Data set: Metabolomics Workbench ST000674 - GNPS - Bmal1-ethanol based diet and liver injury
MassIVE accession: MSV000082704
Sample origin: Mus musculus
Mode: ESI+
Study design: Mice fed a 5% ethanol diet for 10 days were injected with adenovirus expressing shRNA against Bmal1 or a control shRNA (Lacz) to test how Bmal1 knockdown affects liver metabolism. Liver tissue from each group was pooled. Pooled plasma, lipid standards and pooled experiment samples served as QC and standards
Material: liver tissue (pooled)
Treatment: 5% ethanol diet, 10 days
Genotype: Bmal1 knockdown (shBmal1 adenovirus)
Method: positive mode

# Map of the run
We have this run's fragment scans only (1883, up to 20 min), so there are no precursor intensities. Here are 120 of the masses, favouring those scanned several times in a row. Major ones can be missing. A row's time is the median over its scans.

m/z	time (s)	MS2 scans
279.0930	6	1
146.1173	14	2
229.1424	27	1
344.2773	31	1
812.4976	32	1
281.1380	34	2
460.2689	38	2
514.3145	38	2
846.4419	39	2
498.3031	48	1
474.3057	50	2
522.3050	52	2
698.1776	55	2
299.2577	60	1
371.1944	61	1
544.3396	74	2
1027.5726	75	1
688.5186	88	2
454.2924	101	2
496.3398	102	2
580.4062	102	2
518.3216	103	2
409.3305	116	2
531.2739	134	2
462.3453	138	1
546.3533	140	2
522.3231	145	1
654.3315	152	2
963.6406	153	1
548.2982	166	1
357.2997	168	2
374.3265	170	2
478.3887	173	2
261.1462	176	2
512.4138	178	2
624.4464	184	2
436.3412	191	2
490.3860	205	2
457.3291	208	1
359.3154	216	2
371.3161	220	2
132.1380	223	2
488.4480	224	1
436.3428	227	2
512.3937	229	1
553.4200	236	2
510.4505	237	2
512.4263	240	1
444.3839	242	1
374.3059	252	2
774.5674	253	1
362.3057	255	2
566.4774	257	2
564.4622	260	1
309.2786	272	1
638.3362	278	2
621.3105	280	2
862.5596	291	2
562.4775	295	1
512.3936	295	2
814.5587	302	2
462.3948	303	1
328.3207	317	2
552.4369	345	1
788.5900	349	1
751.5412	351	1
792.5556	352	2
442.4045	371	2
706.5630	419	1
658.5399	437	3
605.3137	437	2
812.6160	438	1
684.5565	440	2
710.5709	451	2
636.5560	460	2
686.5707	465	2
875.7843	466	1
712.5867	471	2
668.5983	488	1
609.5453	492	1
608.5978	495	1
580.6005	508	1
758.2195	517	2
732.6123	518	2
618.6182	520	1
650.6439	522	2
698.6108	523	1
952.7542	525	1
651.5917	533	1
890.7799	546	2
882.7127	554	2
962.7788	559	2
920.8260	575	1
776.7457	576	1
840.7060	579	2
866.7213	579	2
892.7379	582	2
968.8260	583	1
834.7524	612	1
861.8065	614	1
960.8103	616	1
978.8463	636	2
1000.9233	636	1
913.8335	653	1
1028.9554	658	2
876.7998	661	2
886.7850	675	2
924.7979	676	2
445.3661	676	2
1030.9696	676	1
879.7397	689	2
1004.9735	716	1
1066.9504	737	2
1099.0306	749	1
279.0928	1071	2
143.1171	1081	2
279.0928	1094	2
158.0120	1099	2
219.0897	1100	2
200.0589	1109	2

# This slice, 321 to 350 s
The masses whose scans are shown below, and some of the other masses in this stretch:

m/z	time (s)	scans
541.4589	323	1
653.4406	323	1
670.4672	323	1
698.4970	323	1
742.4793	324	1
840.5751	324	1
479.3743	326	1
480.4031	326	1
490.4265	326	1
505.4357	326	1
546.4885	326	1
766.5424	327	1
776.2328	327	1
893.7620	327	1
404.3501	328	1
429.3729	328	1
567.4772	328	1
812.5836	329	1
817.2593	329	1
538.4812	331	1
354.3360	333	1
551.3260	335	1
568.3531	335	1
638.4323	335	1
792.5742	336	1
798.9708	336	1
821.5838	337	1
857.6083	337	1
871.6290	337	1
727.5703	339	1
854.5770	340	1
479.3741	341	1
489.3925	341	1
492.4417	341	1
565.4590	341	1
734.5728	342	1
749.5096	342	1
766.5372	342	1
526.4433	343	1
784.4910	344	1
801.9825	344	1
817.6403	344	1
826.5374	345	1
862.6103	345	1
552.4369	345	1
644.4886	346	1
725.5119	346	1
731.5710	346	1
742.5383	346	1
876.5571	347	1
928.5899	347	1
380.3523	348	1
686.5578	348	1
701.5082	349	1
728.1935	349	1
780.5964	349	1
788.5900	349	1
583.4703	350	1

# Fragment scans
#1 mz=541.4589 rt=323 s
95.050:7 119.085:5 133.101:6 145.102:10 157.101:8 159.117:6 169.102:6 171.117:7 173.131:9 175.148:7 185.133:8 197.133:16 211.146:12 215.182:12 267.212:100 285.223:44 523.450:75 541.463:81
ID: Tentative composition C36H61O3+.
Peaks: 119.085 C9H11+; 133.101 C10H13+; 157.101 C12H13+; 159.117 C12H15+; 169.102 C13H13+; 171.117 C13H15+; 175.148 C13H19+; 185.133 C14H17+; 197.133 C15H17+; 267.212 C20H27+; 285.223 C20H29O+; 523.450 C36H59O2+ (H2O lost); 541.463 precursor

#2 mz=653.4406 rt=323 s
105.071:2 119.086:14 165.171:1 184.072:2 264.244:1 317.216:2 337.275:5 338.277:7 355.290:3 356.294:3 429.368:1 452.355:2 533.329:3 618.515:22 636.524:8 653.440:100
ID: Tentative composition C40H61O7+. This ion alone may not settle the call.

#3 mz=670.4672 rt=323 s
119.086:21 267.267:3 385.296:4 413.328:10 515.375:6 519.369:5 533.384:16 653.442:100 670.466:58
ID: Tentative composition C40H64NO7+.
Peaks: 119.086 C9H11+; 413.328 C24H45O5+; 515.375 C32H51O5+; 519.369 C31H51O6+; 533.384 C32H53O6+; 653.442 C40H61O7+ (NH3 lost); 670.466 precursor

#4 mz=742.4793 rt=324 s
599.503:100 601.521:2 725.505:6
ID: Tentative composition C43H69NO7P+. This ion alone may not settle the call.
Peaks: 599.503 C39H67O4+

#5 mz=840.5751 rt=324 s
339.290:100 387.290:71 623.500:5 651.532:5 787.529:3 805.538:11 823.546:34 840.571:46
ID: C46H83NO10P+; most likely C46H79O10P as [M+NH4]+. No structure assigned. Likely class: Glycerophospholipids.
Peaks: 339.290 C21H39O3+; 387.290 C25H39O3+; 623.500 C34H72O7P+; 805.538 C46H78O9P+ (H2O + NH3 lost); 823.546 C46H80O10P+ (NH3 lost); 840.571 precursor

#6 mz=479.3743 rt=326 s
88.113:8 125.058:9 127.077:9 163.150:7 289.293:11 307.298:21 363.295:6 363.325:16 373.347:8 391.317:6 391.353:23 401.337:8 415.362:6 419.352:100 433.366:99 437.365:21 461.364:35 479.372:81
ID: The ion is C29H51O5+.
Peaks: 307.298 C21H39O+; 363.325 C24H43O2+; 373.347 C26H45O+; 419.352 C27H47O3+ (C2H4O2 lost); 433.366 C28H49O3+ (CH2O2 lost); 461.364 C29H49O4+ (H2O lost); 479.372 precursor

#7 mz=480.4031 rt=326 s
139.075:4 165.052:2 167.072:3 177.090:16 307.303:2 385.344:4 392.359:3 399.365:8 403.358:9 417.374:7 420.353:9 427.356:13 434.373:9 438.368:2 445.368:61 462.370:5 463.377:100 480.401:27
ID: The ion is C29H54NO4+.
Peaks: 139.075 C8H11O2+; 403.358 C27H47O2+ (C2H7NO2 lost); 417.374 C28H49O2+ (CH5NO2 lost); 427.356 C29H47O2+ (2 H2O + NH3 lost); 445.368 C29H49O3+ (H2O + NH3 lost); 463.377 C29H51O4+ (NH3 lost); 480.401 precursor

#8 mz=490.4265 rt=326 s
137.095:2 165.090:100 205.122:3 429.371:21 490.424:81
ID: The ion is C31H56NO3+. Likely class: Prenol lipids.
Peaks: 165.090 C10H13O2+; 429.371 C29H49O2+ (C2H7NO lost); 490.424 precursor

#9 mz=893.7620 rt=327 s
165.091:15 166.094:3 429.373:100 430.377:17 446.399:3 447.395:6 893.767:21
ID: The ion is C58H101O6+.
Peaks: 165.091 C10H13O2+; 429.373 C29H49O2+; 893.767 precursor

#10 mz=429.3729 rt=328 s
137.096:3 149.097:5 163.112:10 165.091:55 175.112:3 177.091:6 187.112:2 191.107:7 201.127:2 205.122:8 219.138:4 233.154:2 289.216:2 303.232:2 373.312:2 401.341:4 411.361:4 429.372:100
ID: The ion is C29H49O2+. Likely class: Prenol lipids.
Peaks: 137.096 C9H13O+; 149.097 C10H13O+; 163.112 C11H15O+; 165.091 C10H13O2+; 175.112 C12H15O+; 177.091 C11H13O2+; 191.107 C12H15O2+; 205.122 C13H17O2+; 219.138 C14H19O2+; 233.154 C15H21O2+; 401.341 C27H45O2+ (C2H4 lost); 411.361 C29H47O+ (H2O lost); 429.372 precursor

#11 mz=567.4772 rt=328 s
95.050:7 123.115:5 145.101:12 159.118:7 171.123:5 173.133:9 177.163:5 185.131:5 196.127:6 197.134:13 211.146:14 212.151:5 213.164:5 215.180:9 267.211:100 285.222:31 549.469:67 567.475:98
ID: Ion C38H63O3+; neutral C38H62O3, RDBE 8; structure open.
Peaks: 95.050 C6H7O+; 145.101 C11H13+; 159.118 C12H15+; 173.133 C13H17+; 197.134 C15H17+; 213.164 C16H21+; 215.180 C16H23+; 267.211 C20H27+; 285.222 C20H29O+; 549.469 C38H61O2+ (H2O lost); 567.475 precursor

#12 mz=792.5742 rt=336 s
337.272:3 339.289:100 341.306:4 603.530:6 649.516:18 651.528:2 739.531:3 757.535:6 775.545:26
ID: C42H83NO10P+; most likely C42H79O10P as [M+NH4]+. No structure assigned. Likely class: Glycerophospholipids.
Peaks: 339.289 C21H39O3+; 649.516 C36H74O7P+; 757.535 C42H78O9P+ (H2O + NH3 lost); 775.545 C42H80O10P+ (NH3 lost)

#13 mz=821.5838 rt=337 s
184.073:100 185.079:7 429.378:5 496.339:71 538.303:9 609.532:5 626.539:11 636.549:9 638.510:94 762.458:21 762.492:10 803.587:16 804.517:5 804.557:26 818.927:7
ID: Tentatively the lipid PC 38:7 (C46H78NO8P, [M+NH4]+). This ion alone may not settle the call.
Peaks: 184.073 C5H15NO4P+; 496.339 C24H51NO7P+; 636.549 C39H75NO3P+; 804.557 C46H79NO8P+ (NH3 lost)

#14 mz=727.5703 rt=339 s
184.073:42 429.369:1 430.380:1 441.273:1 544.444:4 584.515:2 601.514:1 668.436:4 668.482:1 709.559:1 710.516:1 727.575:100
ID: SM 36:3;O2, C41H79N2O6P, [M+H]+; sphingomyelin by its class-specific fragments. Sum composition; the individual chains are not resolved.
Peaks: 184.073 C5H15NO4P+; 584.515 C35H71NO3P+; 727.575 precursor

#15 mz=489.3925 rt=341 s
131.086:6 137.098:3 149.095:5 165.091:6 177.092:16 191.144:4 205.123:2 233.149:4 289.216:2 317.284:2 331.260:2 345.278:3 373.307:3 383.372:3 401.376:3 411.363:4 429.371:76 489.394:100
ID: The ion is C31H53O4+.
Peaks: 131.086 C10H11+; 165.091 C10H13O2+; 191.144 C13H19O+; 401.376 C28H49O+ (C3H4O3 lost); 411.363 C29H47O+ (C2H6O3 lost); 429.371 C29H49O2+ (C2H4O2 lost); 489.394 precursor

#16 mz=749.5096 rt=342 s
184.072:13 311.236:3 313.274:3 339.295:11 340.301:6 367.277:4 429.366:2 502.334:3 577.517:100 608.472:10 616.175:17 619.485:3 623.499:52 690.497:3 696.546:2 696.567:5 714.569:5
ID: C43H74O8P+; most likely C43H73O8P as [M+H]+. No structure assigned.
Peaks: 577.517 C37H69O4+
Structure candidates for C43H73O8P [M+H]+, most likely first: CCC=CCC=CCC=CCC=CCC=CCCCC(=O)OC(COC(=O)CCCCCCCC=CCCCCCCCC)COP(=O)(O)OCC (22%); CCC=CCC=CCC=CCC=CCCCCCCC(=O)OC(COC(=O)CCCCCCCC=CCC=CCCCCC)COP(=O)(O)OCC (11%); CCC=CCC=CCC=CCCCCCCCCCC(=O)OC(COC(=O)CCCCCCCC=CCC=CCC=CCC)COP(=O)(O)OCC (5%); CCC=CCC=CCC=CCCCCCC(=O)OCC(COP(=O)(O)OCC)OC(=O)CCCCCCCCC=CCC=CCC=CCCCCC (5%); CCC=CCC=CCC=CCC=CCCCCCCCCC(=O)OC(COC(=O)CCCCCCCC=CCC=CCCC)COP(=O)(O)OCC (4%); other (53%)

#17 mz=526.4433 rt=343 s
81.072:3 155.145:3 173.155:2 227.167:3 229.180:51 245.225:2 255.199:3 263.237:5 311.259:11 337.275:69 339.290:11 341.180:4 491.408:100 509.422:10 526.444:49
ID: DG 10:0_18:2, C31H56O5, [M+NH4]+; diacylglycerol by its class-specific fragments. Double-bond positions are not determined.
Peaks: 229.180 C13H25O3+; 263.237 C18H31O+; 311.259 C19H35O3+; 337.275 C21H37O3+; 339.290 C21H39O3+; 491.408 C31H55O4+ (H2O + NH3 lost); 509.422 C31H57O5+ (NH3 lost); 526.444 precursor

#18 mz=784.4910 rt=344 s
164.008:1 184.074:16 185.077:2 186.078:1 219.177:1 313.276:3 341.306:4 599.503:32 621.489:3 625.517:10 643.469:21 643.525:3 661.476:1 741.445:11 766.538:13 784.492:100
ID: Level 4: C45H71NO8P+.
Peaks: 184.074 C5H15NO4P+; 341.306 C21H41O3+; 599.503 C39H67O4+; 621.489 C41H65O4+; 625.517 C41H69O4+; 661.476 C43H66O3P+; 784.492 precursor

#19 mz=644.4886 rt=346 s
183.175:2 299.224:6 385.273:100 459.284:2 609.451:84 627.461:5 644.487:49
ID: Mass differences fit H2O + NH3 to 609.451. Candidate ion formulas, none certain: C39H66NO6+, score 0.88. Under C39H66NO6+: fragment formulas: 627.461 C39H63O6+, 609.451 C39H61O5+, 385.273 C25H37O3+.

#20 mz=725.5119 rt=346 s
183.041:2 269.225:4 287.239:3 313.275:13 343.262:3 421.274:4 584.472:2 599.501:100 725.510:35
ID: C41H74O8P+; most likely C41H73O8P as [M+H]+. No structure assigned. Likely class: Glycerophospholipids.
Peaks: 313.275 C19H37O3+; 599.501 C39H67O4+; 725.510 precursor

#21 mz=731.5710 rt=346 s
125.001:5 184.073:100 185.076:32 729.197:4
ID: Candidate ion formulas, none certain: C40H80N2O7P+, score 0.16.

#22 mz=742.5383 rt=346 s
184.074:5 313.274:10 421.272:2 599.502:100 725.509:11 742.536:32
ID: Appears at about the same time as scan 20, and together they fit one molecule, C41H73O8P, as [M+H]+ there and [M+NH4]+ here. Tentatively CCCCCC=CCC=CCC=CCC=CCCCC(=O)OC(COC(=O)CCCCCCCCCCCCCCC)COP(=O)(O)OCC or a related isomer (C41H73O8P, [M+NH4]+). Likely class: Glycerophospholipids.
Peaks: 184.074 C5H15NO4P+; 313.274 C19H37O3+; 599.502 C39H67O4+; 725.509 C41H74O8P+ (NH3 lost); 742.536 precursor

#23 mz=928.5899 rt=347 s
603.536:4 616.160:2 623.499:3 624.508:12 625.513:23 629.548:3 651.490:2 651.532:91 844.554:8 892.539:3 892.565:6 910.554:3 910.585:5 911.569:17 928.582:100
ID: PI 40:6, C49H83O13P, [M+NH4]+; phosphatidylinositol by its class-specific fragments. Only the total of carbons and double bonds is known.
Peaks: 603.536 C39H71O4+; 910.585 C49H85NO12P+ (H2O lost); 911.569 C49H84O13P+ (NH3 lost); 928.582 precursor

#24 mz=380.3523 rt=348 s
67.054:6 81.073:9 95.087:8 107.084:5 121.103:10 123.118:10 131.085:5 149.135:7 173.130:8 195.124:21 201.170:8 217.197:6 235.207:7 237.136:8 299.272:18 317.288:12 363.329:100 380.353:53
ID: Tentative composition C24H46NO2+.

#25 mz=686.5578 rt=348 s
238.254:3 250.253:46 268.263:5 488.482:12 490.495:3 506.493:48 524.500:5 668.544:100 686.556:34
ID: Tentatively the lipid HexCer 33:1;O2 (C39H75NO8, [M+H]+).
Peaks: 250.253 C17H32N+; 268.263 C17H34NO+; 488.482 C33H62NO+; 506.493 C33H64NO2+; 668.544 C39H74NO7+ (H2O lost); 686.556 precursor

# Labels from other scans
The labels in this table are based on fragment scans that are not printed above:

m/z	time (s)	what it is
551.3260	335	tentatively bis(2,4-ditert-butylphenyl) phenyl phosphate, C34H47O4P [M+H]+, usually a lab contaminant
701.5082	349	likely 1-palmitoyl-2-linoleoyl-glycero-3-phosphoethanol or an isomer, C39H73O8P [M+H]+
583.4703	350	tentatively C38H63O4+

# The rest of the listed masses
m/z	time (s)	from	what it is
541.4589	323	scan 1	tentatively C36H61O3+
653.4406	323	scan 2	tentatively C40H61O7+
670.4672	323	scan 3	tentatively C40H64NO7+
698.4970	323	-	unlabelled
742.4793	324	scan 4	tentatively C43H69NO7P+
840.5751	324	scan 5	probably C46H79O10P [M+NH4]+
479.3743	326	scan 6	C29H51O5+
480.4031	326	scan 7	C29H54NO4+
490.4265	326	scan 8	C31H56NO3+
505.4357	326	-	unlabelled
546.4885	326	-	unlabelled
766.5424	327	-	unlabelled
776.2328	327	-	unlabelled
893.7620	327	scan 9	C58H101O6+
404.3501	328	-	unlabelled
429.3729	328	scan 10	C29H49O2+
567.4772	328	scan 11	C38H63O3+
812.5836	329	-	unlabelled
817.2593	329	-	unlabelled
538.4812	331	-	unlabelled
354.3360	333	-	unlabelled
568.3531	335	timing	probably [M+NH4]+ of the molecule that gives 551.3260 (tentatively bis(2,4-ditert-butylphenyl) phenyl phosphate), usually a lab contaminant
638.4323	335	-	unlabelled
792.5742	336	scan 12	probably C42H79O10P [M+NH4]+
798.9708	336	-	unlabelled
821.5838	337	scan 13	tentatively PC 38:7, C46H78NO8P [M+NH4]+
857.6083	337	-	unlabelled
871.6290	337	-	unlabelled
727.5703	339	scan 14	SM 36:3;O2, C41H79N2O6P [M+H]+
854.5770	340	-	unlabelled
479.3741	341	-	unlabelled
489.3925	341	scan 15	C31H53O4+
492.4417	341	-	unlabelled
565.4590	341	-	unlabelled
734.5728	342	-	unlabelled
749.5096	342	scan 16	probably C43H73O8P [M+H]+
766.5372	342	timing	probably [M+NH4]+ of the molecule that gives 749.5096 (C43H73O8P)
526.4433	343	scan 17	DG 10:0_18:2, C31H56O5 [M+NH4]+
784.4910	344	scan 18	C45H71NO8P+
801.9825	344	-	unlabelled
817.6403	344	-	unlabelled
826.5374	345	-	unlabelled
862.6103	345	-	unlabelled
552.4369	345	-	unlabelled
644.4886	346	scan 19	unlabelled
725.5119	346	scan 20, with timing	probably [M+H]+ of the molecule that gives 742.5383 (C41H73O8P)
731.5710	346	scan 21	unlabelled
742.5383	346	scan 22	tentatively CCCCCC=CCC=CCC=CCC=CCCCC(=O)OC(COC(=O)CCCCCCCCCCCCCCC)COP(=O)(O)OCC or an isomer, C41H73O8P [M+NH4]+
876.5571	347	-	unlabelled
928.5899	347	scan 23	PI 40:6, C49H83O13P [M+NH4]+
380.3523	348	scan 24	tentatively C24H46NO2+
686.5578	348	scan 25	tentatively HexCer 33:1;O2, C39H75NO8 [M+H]+
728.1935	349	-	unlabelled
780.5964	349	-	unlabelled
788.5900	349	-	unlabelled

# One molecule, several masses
- At 335 s, 2 masses probably come from one molecule, tentatively bis(2,4-ditert-butylphenyl) phenyl phosphate (C34H47O4P), usually a lab contaminant: 551.3260 [M+H]+ and 568.3531 [M+NH4]+.
- At 342 s, 2 masses probably come from one molecule, C43H73O8P: 749.5096 [M+H]+ and 766.5372 [M+NH4]+.
- At 346 s, 2 masses probably come from one molecule, tentatively CCCCCC=CCC=CCC=CCC=CCCCC(=O)OC(COC(=O)CCCCCCCCCCCCCCC)COP(=O)(O)OCC or an isomer (C41H73O8P): 742.5383 [M+NH4]+ and 725.5119 [M+H]+.